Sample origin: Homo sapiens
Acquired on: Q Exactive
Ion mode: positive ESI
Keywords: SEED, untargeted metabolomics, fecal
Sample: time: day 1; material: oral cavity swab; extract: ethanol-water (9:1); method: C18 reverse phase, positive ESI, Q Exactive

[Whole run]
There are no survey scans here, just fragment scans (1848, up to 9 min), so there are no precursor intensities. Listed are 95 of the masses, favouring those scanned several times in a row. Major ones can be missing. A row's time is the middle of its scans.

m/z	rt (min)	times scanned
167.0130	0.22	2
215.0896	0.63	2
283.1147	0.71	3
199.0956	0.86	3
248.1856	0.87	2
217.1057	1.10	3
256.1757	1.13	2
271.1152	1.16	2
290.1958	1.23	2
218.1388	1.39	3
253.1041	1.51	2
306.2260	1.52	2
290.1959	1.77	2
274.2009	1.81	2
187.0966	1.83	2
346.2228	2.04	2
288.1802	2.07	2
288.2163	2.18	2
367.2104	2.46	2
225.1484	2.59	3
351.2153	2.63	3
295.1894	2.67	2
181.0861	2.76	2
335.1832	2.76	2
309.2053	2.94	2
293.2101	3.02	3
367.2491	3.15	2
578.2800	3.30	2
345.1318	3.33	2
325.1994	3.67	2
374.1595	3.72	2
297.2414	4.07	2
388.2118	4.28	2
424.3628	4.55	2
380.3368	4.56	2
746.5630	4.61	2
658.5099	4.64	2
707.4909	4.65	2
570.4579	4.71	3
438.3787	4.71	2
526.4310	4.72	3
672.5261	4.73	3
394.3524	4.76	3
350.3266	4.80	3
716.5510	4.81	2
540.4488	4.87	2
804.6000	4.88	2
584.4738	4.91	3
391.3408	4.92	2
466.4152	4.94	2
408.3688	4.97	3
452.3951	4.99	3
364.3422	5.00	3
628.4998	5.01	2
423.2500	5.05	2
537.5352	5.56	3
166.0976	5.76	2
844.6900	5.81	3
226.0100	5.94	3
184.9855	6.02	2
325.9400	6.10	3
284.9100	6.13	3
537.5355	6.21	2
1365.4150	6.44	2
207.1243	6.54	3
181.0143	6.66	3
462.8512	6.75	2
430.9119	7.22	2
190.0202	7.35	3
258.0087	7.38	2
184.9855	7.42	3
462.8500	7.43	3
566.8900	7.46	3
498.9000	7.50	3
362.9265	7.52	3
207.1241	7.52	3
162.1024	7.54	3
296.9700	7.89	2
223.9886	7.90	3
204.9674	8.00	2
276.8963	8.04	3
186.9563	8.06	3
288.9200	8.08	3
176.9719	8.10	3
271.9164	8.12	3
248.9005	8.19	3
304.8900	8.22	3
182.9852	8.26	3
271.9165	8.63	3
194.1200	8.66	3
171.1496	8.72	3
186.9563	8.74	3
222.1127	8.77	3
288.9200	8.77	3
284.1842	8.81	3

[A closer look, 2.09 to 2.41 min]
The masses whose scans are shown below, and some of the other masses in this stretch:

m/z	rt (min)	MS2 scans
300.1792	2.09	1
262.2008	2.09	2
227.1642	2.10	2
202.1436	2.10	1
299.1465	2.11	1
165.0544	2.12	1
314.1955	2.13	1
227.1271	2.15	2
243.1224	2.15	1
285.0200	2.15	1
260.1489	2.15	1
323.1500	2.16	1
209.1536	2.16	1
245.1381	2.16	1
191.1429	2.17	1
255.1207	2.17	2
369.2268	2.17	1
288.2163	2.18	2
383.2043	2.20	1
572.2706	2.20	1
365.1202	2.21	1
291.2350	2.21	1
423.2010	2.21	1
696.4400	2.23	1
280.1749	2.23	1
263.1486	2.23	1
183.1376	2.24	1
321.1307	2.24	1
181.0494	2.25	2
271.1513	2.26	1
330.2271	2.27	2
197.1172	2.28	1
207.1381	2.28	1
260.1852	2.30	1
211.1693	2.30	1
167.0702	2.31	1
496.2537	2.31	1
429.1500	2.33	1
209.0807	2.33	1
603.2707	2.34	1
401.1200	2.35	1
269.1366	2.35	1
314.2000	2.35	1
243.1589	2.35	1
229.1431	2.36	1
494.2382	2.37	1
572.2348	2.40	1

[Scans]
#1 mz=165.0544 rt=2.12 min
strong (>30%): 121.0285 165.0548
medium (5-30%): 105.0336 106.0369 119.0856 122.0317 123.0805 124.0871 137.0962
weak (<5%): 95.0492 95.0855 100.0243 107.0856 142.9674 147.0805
Tentative composition C9H9O3+. Confidence 0.67.
Fragment ions:
- 95.0492: C6H7O+ (loss of C3H2O2)
- 105.0336: C7H5O+ (loss of C2H4O2)
- 121.0285: C7H5O2+ (loss of C2H4O)
- 165.0548: C9H9O3+ (precursor)

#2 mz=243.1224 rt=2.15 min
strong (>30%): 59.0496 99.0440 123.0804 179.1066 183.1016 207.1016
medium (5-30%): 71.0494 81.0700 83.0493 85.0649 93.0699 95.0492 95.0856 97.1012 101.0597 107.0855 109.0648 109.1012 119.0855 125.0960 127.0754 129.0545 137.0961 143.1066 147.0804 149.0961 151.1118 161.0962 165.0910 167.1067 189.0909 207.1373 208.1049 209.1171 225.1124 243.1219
The ion is C12H19O5+. Confidence 1.00.
Fragment ions:
- 59.0496: C3H7O+
- 71.0494: C4H7O+
- 81.0700: C6H9+
- 83.0493: C5H7O+
- 85.0649: C5H9O+
- 93.0699: C7H9+
- 95.0492: C6H7O+
- 95.0856: C7H11+
- 97.1012: C7H13+
- 99.0440: C5H7O2+
- 101.0597: C5H9O2+
- 107.0855: C8H11+
- 109.0648: C7H9O+
- 109.1012: C8H13+
- 119.0855: C9H11+
- 123.0804: C8H11O+
- 125.0960: C8H13O+
- 127.0754: C7H11O2+
- 129.0545: C6H9O3+
- 137.0961: C9H13O+
- 143.1066: C8H15O2+
- 147.0804: C10H11O+
- 149.0961: C10H13O+ (loss of C2H6O4)
- 151.1118: C10H15O+ (loss of C2H4O4)
- 161.0962: C11H13O+
- 165.0910: C10H13O2+ (loss of C2H6O3)
- 167.1067: C10H15O2+ (loss of C2H4O3)
- 179.1066: C11H15O2+ (loss of CH2O2 + H2O)
- 183.1016: C10H15O3+ (loss of C2H4O2)
- 189.0909: C12H13O2+ (loss of 3 H2O)
- 207.1016: C12H15O3+ (loss of 2 H2O)
- 225.1124: C12H17O4+ (loss of H2O)
- 243.1219: C12H19O5+ (precursor)

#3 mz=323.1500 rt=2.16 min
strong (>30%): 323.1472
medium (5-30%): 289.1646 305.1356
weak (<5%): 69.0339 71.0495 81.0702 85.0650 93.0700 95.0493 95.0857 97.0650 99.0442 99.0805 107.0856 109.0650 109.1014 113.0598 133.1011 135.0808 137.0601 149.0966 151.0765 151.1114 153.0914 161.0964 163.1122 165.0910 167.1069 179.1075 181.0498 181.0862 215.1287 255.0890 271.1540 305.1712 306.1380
Tentative composition C17H23O6+. This scan alone may not settle the call. Confidence 0.68.
Fragment ions:
- 69.0339: C4H5O+
- 71.0495: C4H7O+
- 81.0702: C6H9+
- 85.0650: C5H9O+
- 93.0700: C7H9+
- 95.0493: C6H7O+
- 95.0857: C7H11+
- 97.0650: C6H9O+
- 99.0442: C5H7O2+
- 99.0805: C6H11O+
- 107.0856: C8H11+
- 109.0650: C7H9O+
- 109.1014: C8H13+
- 113.0598: C6H9O2+
- 133.1011: C10H13+
- 135.0808: C9H11O+
- 137.0601: C8H9O2+
- 149.0966: C10H13O+
- 151.0765: C9H11O2+
- 151.1114: C10H15O+
- 153.0914: C9H13O2+
- 161.0964: C11H13O+
- 163.1122: C11H15O+
- 165.0910: C10H13O2+
- 167.1069: C10H15O2+
- 179.1075: C11H15O2+
- 181.0498: C9H9O4+
- 181.0862: C10H13O3+
- 215.1287: C11H19O4+
- 323.1472: C17H23O6+ (precursor)

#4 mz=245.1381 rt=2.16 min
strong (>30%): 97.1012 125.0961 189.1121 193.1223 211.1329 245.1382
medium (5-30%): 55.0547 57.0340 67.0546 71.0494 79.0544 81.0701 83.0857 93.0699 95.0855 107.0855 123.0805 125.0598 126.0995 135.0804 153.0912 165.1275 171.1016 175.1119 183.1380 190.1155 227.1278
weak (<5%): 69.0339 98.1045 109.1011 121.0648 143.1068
The ion is C12H21O5+. Confidence 1.00.
Fragment ions:
- 55.0547: C4H7+
- 57.0340: C3H5O+
- 67.0546: C5H7+
- 69.0339: C4H5O+
- 71.0494: C4H7O+
- 79.0544: C6H7+
- 81.0701: C6H9+
- 83.0857: C6H11+
- 93.0699: C7H9+
- 95.0855: C7H11+
- 97.1012: C7H13+
- 107.0855: C8H11+
- 109.1011: C8H13+
- 121.0648: C8H9O+
- 123.0805: C8H11O+
- 125.0598: C7H9O2+
- 125.0961: C8H13O+
- 135.0804: C9H11O+
- 143.1068: C8H15O2+
- 153.0912: C9H13O2+ (loss of C3H8O3)
- 165.1275: C11H17O+ (loss of CH4O4)
- 171.1016: C9H15O3+ (loss of C3H6O2)
- 183.1380: C11H19O2+ (loss of CH2O3)
- 189.1121: C9H17O4+ (loss of C3H4O)
- 227.1278: C12H19O4+ (loss of H2O)
- 245.1382: C12H21O5+ (precursor)

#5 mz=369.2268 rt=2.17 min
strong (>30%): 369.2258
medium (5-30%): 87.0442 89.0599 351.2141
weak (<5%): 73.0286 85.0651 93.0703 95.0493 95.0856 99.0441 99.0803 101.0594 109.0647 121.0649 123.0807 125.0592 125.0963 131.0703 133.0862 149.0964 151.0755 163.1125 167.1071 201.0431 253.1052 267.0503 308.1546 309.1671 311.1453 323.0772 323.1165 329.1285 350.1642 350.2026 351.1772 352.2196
Ion C20H33O6+, likely [M+H]+ of C20H32O6; structure open. This scan alone may not settle the call. Confidence 0.72.
Fragment ions:
- 73.0286: C3H5O2+
- 85.0651: C5H9O+
- 87.0442: C4H7O2+
- 89.0599: C4H9O2+
- 93.0703: C7H9+
- 95.0493: C6H7O+
- 95.0856: C7H11+
- 99.0441: C5H7O2+
- 99.0803: C6H11O+
- 101.0594: C5H9O2+
- 109.0647: C7H9O+
- 121.0649: C8H9O+
- 123.0807: C8H11O+
- 125.0592: C7H9O2+
- 125.0963: C8H13O+
- 131.0703: C6H11O3+
- 133.0862: C6H13O3+
- 149.0964: C10H13O+
- 151.0755: C9H11O2+
- 163.1125: C11H15O+
- 167.1071: C10H15O2+
- 369.2258: C20H33O6+ (precursor)

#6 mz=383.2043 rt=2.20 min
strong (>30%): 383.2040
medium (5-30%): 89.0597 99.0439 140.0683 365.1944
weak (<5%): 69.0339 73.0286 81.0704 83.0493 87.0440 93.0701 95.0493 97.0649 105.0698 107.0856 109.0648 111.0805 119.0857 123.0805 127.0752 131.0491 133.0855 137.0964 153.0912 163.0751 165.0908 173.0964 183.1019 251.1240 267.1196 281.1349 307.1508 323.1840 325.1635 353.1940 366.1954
Ion C18H32NaO7+, likely [M+Na]+ of C18H32O7; structure open. This scan alone may not settle the call. Confidence 0.73.
Fragment ions:
- 69.0339: C4H5O+
- 73.0286: C3H5O2+
- 81.0704: C6H9+
- 83.0493: C5H7O+
- 87.0440: C4H7O2+
- 89.0597: C4H9O2+
- 93.0701: C7H9+
- 95.0493: C6H7O+
- 97.0649: C6H9O+
- 99.0439: C5H7O2+
- 105.0698: C8H9+
- 107.0856: C8H11+
- 109.0648: C7H9O+
- 111.0805: C7H11O+
- 119.0857: C9H11+
- 123.0805: C8H11O+
- 127.0752: C7H11O2+
- 131.0491: C9H7O+
- 133.0855: C6H13O3+
- 137.0964: C9H13O+
- 153.0912: C9H13O2+
- 163.0751: C10H11O2+
- 165.0908: C10H13O2+
- 173.0964: C12H13O+
- 183.1019: C10H15O3+
- 251.1240: C12H20NaO4+
- 267.1196: C12H20NaO5+
- 281.1349: C13H22NaO5+
- 307.1508: C15H24NaO5+ (loss of C3H8O2)
- 323.1840: C16H28NaO5+ (loss of C2H4O2)
- 353.1940: C17H30NaO6+ (loss of CH2O)
- 365.1944: C18H30NaO6+ (loss of H2O)
- 383.2040: C18H32NaO7+ (precursor)

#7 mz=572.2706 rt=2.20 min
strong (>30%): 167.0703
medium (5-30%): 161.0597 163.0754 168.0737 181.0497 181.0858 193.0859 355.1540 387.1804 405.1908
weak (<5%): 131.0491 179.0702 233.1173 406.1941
[M+NH4]+ of C27H38O12; a weak lead is Ssioriside, COc1cc(CC(CO)C(COC2OCC(O)C(O)C2O)Cc2cc(OC)c(O)c(OC)c2)cc(OC)c1O or something close to it. Confidence 0.69.
Fragment ions:
- 131.0491: C9H7O+
- 161.0597: C10H9O2+
- 163.0754: C10H11O2+
- 167.0703: C9H11O3+
- 179.0702: C10H11O3+
- 181.0497: C9H9O4+
- 181.0858: C10H13O3+
- 193.0859: C11H13O3+
- 233.1173: C14H17O3+
- 405.1908: C22H29O7+

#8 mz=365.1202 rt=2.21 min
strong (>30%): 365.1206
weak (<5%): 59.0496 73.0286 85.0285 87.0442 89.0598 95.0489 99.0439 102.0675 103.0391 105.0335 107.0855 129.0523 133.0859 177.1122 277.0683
Ion C16H22NaO8+, likely [M+Na]+ of C16H22O8; structure open. Confidence 0.93.
Fragment ions:
- 59.0496: C3H7O+
- 73.0286: C3H5O2+
- 85.0285: C4H5O2+
- 87.0442: C4H7O2+
- 89.0598: C4H9O2+
- 95.0489: C6H7O+
- 99.0439: C5H7O2+
- 103.0391: C4H7O3+
- 105.0335: C7H5O+
- 107.0855: C8H11+
- 129.0523: C4H10NaO3+
- 133.0859: C6H13O3+
- 177.1122: C8H17O4+
- 277.0683: C12H14NaO6+ (loss of C4H8O2)
- 365.1206: C16H22NaO8+ (precursor)

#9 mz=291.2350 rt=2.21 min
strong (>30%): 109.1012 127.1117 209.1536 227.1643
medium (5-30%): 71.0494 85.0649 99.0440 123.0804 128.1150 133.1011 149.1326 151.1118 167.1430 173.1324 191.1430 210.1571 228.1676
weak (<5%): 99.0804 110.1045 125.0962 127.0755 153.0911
No confident formula. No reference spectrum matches.

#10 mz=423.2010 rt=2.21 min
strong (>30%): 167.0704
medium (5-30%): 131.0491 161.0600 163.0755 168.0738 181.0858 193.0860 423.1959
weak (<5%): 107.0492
Tentatively 5,5'-Dimethoxysecoisolariciresinol, COc1cc(CC(CO)C(CO)Cc2cc(OC)c(O)c(OC)c2)cc(OC)c1O (C22H30O8, [M+H]+). Confidence 0.56.
Ranked candidates for C22H30O8 [M+H]+:
- 5,5'-Dimethoxysecoisolariciresinol, COc1cc(CC(CO)C(CO)Cc2cc(OC)c(O)c(OC)c2)cc(OC)c1O (0.56)
- COc1cc(CC(O)C(O)CC(O)CCc2cc(OC)c(O)c(OC)c2)ccc1O (0.04)
- something else (0.40)
Fragment ions:
- 107.0492: C7H7O+
- 131.0491: C9H7O+
- 161.0600: C10H9O2+
- 163.0755: C10H11O2+
- 167.0704: C9H11O3+
- 181.0858: C10H13O3+
- 193.0860: C11H13O3+

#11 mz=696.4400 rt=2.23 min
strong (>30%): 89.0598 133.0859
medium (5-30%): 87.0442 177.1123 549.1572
[M+NH4]+ of C30H62O16, probably HO-PEG15-OH, OCCOCCOCCOCCOCCOCCOCCOCCOCCOCCOCCOCCOCCOCCOCCO. Confidence 0.88.
Ranked candidates for C30H62O16 [M+NH4]+:
- HO-PEG15-OH, OCCOCCOCCOCCOCCOCCOCCOCCOCCOCCOCCOCCOCCOCCOCCO (0.88)
- something else (0.12)
Fragment ions:
- 87.0442: C4H7O2+
- 89.0598: C4H9O2+ from *CCOCCO
- 133.0859: C6H13O3+ from *CCOCCOCCO
- 177.1123: C8H17O4+ from *CCOCCOCCOCCO

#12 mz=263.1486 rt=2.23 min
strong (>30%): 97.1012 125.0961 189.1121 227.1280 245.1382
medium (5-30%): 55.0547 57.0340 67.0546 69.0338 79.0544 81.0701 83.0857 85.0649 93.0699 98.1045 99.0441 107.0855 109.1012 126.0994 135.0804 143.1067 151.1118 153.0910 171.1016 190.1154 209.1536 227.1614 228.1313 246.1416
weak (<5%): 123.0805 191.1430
Tentative: MG 9:1;O2 (C12H22O6, [M+H]+).
Fragment ions:
- 55.0547: C4H7+
- 57.0340: C3H5O+
- 67.0546: C5H7+
- 69.0338: C4H5O+
- 79.0544: C6H7+
- 81.0701: C6H9+
- 83.0857: C6H11+
- 93.0699: C7H9+
- 97.1012: C7H13+
- 107.0855: C8H11+
- 109.1012: C8H13+
- 125.0961: C8H13O+
- 135.0804: C9H11O+
- 143.1067: C8H15O2+
- 153.0910: C9H13O2+
- 171.1016: C9H15O3+ (loss of C3H8O3)
- 189.1121: C9H17O4+ (loss of C3H6O2)
- 227.1280: C12H19O4+ (loss of 2 H2O)
- 245.1382: C12H21O5+ (loss of H2O)

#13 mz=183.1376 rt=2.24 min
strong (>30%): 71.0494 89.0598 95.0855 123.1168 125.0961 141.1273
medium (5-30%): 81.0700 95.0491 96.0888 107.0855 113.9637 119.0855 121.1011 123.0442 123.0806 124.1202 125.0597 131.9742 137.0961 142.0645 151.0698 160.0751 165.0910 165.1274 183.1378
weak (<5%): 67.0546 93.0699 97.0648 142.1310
Ion C11H19O2+, likely [M+H]+ of C11H18O2; structure open. Confidence 0.86.
Fragment ions:
- 67.0546: C5H7+
- 71.0494: C4H7O+
- 81.0700: C6H9+
- 93.0699: C7H9+ (loss of C4H10O2)
- 95.0491: C6H7O+ (loss of C5H12O)
- 95.0855: C7H11+ (loss of C4H8O2)
- 97.0648: C6H9O+ (loss of C5H10O)
- 107.0855: C8H11+ (loss of C3H8O2)
- 119.0855: C9H11+
- 121.1011: C9H13+ (loss of C2H6O2)
- 123.0806: C8H11O+ (loss of C3H8O)
- 123.1168: C9H15+ (loss of C2H4O2)
- 125.0597: C7H9O2+ (loss of C4H10)
- 125.0961: C8H13O+ (loss of C3H6O)
- 137.0961: C9H13O+ (loss of C2H6O)
- 141.1273: C9H17O+ (loss of C2H2O)
- 165.1274: C11H17O+ (loss of H2O)
- 183.1378: C11H19O2+ (precursor)

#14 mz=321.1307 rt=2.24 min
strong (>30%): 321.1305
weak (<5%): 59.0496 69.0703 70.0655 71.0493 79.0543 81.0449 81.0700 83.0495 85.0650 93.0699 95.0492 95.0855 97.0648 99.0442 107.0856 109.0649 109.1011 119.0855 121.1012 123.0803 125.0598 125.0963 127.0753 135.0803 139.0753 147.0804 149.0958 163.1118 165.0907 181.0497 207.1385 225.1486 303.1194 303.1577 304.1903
Losses from the precursor: H2O to 303.1194. Small ions: 121.1012 C9H13+, 119.0855 C9H11+, 109.1011 C8H13+, 107.0856 C8H11+, 95.0855 C7H11+, 93.0699 C7H9+, 81.0700 C6H9+, 81.0449 C4H5N2+, 79.0543 C6H7+, 70.0655 C4H8N+, 69.0703 C5H9+, 59.0496 C3H7O+. Possible markers: 70.0655 (proline immonium). No confident formula. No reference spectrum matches.

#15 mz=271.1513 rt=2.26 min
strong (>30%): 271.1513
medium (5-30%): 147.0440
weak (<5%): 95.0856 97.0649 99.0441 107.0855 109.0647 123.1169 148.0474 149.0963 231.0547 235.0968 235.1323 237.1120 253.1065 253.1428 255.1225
Ion C12H24NaO5+, likely [M+Na]+ of C12H24O5; structure open.

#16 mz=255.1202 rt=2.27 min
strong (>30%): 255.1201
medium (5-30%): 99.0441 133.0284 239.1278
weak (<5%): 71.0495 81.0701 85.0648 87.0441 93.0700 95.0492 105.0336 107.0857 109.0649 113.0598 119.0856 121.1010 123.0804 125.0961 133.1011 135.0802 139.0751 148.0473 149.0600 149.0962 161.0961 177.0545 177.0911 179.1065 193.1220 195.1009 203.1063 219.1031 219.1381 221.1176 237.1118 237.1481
Ion C11H20NaO5+, likely [M+Na]+ of C11H20O5; structure open. Confidence 0.79.
Fragment ions:
- 71.0495: C4H7O+
- 81.0701: C6H9+
- 85.0648: C5H9O+
- 87.0441: C4H7O2+
- 93.0700: C7H9+
- 95.0492: C6H7O+
- 99.0441: C5H7O2+
- 105.0336: C7H5O+
- 107.0857: C8H11+
- 109.0649: C7H9O+
- 113.0598: C6H9O2+
- 119.0856: C9H11+
- 121.1010: C9H13+
- 123.0804: C8H11O+
- 125.0961: C8H13O+
- 133.1011: C10H13+
- 135.0802: C9H11O+
- 139.0751: C8H11O2+
- 149.0600: C9H9O2+
- 149.0962: C10H13O+
- 161.0961: C11H13O+
- 177.0911: C11H13O2+
- 179.1065: C11H15O2+
- 195.1009: C11H15O3+
- 255.1201: C11H20NaO5+ (precursor)

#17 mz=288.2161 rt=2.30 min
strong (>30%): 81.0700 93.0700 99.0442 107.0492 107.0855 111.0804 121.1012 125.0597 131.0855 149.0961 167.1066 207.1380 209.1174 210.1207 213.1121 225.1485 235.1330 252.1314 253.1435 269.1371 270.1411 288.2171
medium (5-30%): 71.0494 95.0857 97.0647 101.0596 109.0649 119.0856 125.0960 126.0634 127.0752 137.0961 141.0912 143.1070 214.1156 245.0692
Tentative composition C15H30NO4+. This scan alone may not settle the call. Confidence 0.86.
Fragment ions:
- 71.0494: C4H7O+
- 81.0700: C6H9+
- 93.0700: C7H9+
- 95.0857: C7H11+
- 97.0647: C6H9O+
- 99.0442: C5H7O2+
- 101.0596: C5H9O2+
- 107.0492: C7H7O+
- 107.0855: C8H11+
- 109.0649: C7H9O+
- 111.0804: C7H11O+
- 119.0856: C9H11+
- 121.1012: C9H13+
- 125.0597: C7H9O2+
- 125.0960: C8H13O+
- 127.0752: C7H11O2+
- 131.0855: C10H11+
- 137.0961: C9H13O+
- 141.0912: C8H13O2+
- 143.1070: C8H15O2+
- 149.0961: C10H13O+
- 207.1380: C13H19O2+
- 225.1485: C13H21O3+
- 288.2171: C15H30NO4+ (precursor)

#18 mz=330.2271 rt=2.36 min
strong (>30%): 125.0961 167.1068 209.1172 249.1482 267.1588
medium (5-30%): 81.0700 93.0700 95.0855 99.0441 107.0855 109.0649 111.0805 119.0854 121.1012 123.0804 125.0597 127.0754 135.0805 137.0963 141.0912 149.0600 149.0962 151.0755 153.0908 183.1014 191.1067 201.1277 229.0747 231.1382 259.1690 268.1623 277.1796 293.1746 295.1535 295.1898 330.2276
Ion C17H32NO5+, likely [M+NH4]+ of C17H28O5; structure open. Confidence 0.88.
Fragment ions:
- 81.0700: C6H9+
- 93.0700: C7H9+
- 95.0855: C7H11+
- 99.0441: C5H7O2+
- 107.0855: C8H11+
- 109.0649: C7H9O+
- 111.0805: C7H11O+
- 119.0854: C9H11+
- 121.1012: C9H13+
- 123.0804: C8H11O+
- 125.0597: C7H9O2+
- 125.0961: C8H13O+
- 127.0754: C7H11O2+
- 135.0805: C9H11O+
- 137.0963: C9H13O+
- 141.0912: C8H13O2+
- 149.0600: C9H9O2+
- 149.0962: C10H13O+
- 151.0755: C9H11O2+
- 153.0908: C9H13O2+
- 167.1068: C10H15O2+
- 183.1014: C10H15O3+
- 201.1277: C14H17O+
- 231.1382: C15H19O2+
- 249.1482: C15H21O3+
- 259.1690: C17H23O2+
- 267.1588: C15H23O4+
- 277.1796: C17H25O3+ (loss of 2 H2O + NH3)
- 295.1898: C17H27O4+ (loss of H2O + NH3)
- 330.2276: C17H32NO5+ (precursor)

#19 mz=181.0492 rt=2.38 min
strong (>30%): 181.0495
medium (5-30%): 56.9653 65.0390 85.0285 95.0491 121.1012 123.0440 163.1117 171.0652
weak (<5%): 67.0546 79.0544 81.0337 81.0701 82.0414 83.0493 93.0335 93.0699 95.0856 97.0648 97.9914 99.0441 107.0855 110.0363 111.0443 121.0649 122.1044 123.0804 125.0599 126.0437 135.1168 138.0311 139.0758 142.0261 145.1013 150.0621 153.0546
The ion is C9H9O4+. Confidence 1.00.
Fragment ions:
- 65.0390: C5H5+
- 67.0546: C5H7+
- 79.0544: C6H7+
- 81.0337: C5H5O+
- 81.0701: C6H9+ (loss of C3O4)
- 83.0493: C5H7O+ (loss of C4H2O3)
- 85.0285: C4H5O2+ (loss of C5H4O2)
- 93.0335: C6H5O+ (loss of C3H4O3)
- 93.0699: C7H9+ (loss of C2O4)
- 95.0491: C6H7O+ (loss of C3H2O3)
- 97.0648: C6H9O+ (loss of C3O3)
- 99.0441: C5H7O2+ (loss of C4H2O2)
- 110.0363: C6H6O2+•
- 111.0443: C6H7O2+ (loss of C3H2O2)
- 123.0440: C7H7O2+ (loss of C2H2O2)
- 125.0599: C7H9O2+ (loss of C2O2)
- 138.0311: C7H6O3+•
- 142.0261: C6H6O4+•
- 153.0546: C8H9O3+ (loss of CO)
- 181.0495: C9H9O4+ (precursor)

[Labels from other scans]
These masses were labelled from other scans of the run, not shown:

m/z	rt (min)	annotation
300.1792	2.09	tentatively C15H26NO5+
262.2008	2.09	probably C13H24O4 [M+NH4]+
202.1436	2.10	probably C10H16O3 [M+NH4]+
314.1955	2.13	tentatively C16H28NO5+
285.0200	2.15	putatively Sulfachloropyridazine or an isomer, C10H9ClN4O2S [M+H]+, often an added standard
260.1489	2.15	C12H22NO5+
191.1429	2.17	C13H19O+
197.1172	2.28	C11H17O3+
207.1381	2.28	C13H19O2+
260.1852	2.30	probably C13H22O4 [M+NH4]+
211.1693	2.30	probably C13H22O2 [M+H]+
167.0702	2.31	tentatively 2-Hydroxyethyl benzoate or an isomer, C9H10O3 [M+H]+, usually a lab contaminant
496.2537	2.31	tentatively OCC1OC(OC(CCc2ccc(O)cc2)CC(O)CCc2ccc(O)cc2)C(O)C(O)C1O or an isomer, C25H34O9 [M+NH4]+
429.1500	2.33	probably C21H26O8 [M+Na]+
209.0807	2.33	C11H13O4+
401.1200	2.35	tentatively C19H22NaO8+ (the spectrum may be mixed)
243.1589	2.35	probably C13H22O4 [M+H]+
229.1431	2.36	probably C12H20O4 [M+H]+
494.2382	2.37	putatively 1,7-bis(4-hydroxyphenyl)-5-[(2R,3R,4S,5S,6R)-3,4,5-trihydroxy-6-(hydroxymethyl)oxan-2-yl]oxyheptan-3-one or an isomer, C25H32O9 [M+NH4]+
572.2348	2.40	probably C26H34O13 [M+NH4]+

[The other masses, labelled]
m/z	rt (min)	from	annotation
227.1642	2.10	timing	probably [M+H-H2O]+ of the molecule that gives 262.2008 (C13H24O4)
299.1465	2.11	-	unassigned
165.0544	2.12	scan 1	tentatively C9H9O3+
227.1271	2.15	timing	probably [M+H-2H2O]+ of the molecule that gives 263.1486 (tentatively MG 9:1;O2 or an isomer)
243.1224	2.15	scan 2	C12H19O5+
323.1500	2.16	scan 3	tentatively C17H23O6+
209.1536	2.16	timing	probably [M+H-2H2O]+ of the molecule that gives 262.2008 (C13H24O4)
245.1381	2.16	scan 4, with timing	probably [M+H-H2O]+ of the molecule that gives 263.1486 (tentatively MG 9:1;O2 or an isomer)
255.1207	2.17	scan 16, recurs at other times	probably C11H20O5 [M+Na]+ (perhaps background, or a peak's tail)
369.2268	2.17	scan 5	probably C20H32O6 [M+H]+
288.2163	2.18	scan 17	tentatively C15H30NO4+
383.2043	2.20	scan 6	probably C18H32O7 [M+Na]+
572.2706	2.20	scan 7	tentatively Ssioriside or an isomer, C27H38O12 [M+NH4]+
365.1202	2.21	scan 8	probably C16H22O8 [M+Na]+
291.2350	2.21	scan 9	unassigned
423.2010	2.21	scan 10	tentatively 5,5'-Dimethoxysecoisolariciresinol, C22H30O8 [M+H]+
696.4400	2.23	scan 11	likely HO-PEG15-OH, C30H62O16 [M+NH4]+, usually a lab contaminant
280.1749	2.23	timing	probably [M+NH4]+ of the molecule that gives 263.1486 (tentatively MG 9:1;O2 or an isomer)
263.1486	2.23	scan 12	tentatively MG 9:1;O2 or an isomer, C12H22O6 [M+H]+
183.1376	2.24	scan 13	probably C11H18O2 [M+H]+
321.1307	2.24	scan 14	unassigned
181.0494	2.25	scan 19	C9H9O4+
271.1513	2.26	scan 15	probably C12H24O5 [M+Na]+
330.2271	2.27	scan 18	probably C17H28O5 [M+NH4]+
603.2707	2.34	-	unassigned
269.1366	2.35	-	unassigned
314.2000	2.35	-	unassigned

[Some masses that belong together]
- At 2.09 min, 3 masses probably come from one molecule, C13H24O4: 262.2008 [M+NH4]+, 227.1642 [M+H-H2O]+ and 209.1536 [M+H-2H2O]+.
- At 2.23 min, 4 masses probably come from one molecule, tentatively MG 9:1;O2 or an isomer (C12H22O6): 263.1486 [M+H]+, 280.1749 [M+NH4]+, 245.1381 [M+H-H2O]+ and 227.1271 [M+H-2H2O]+.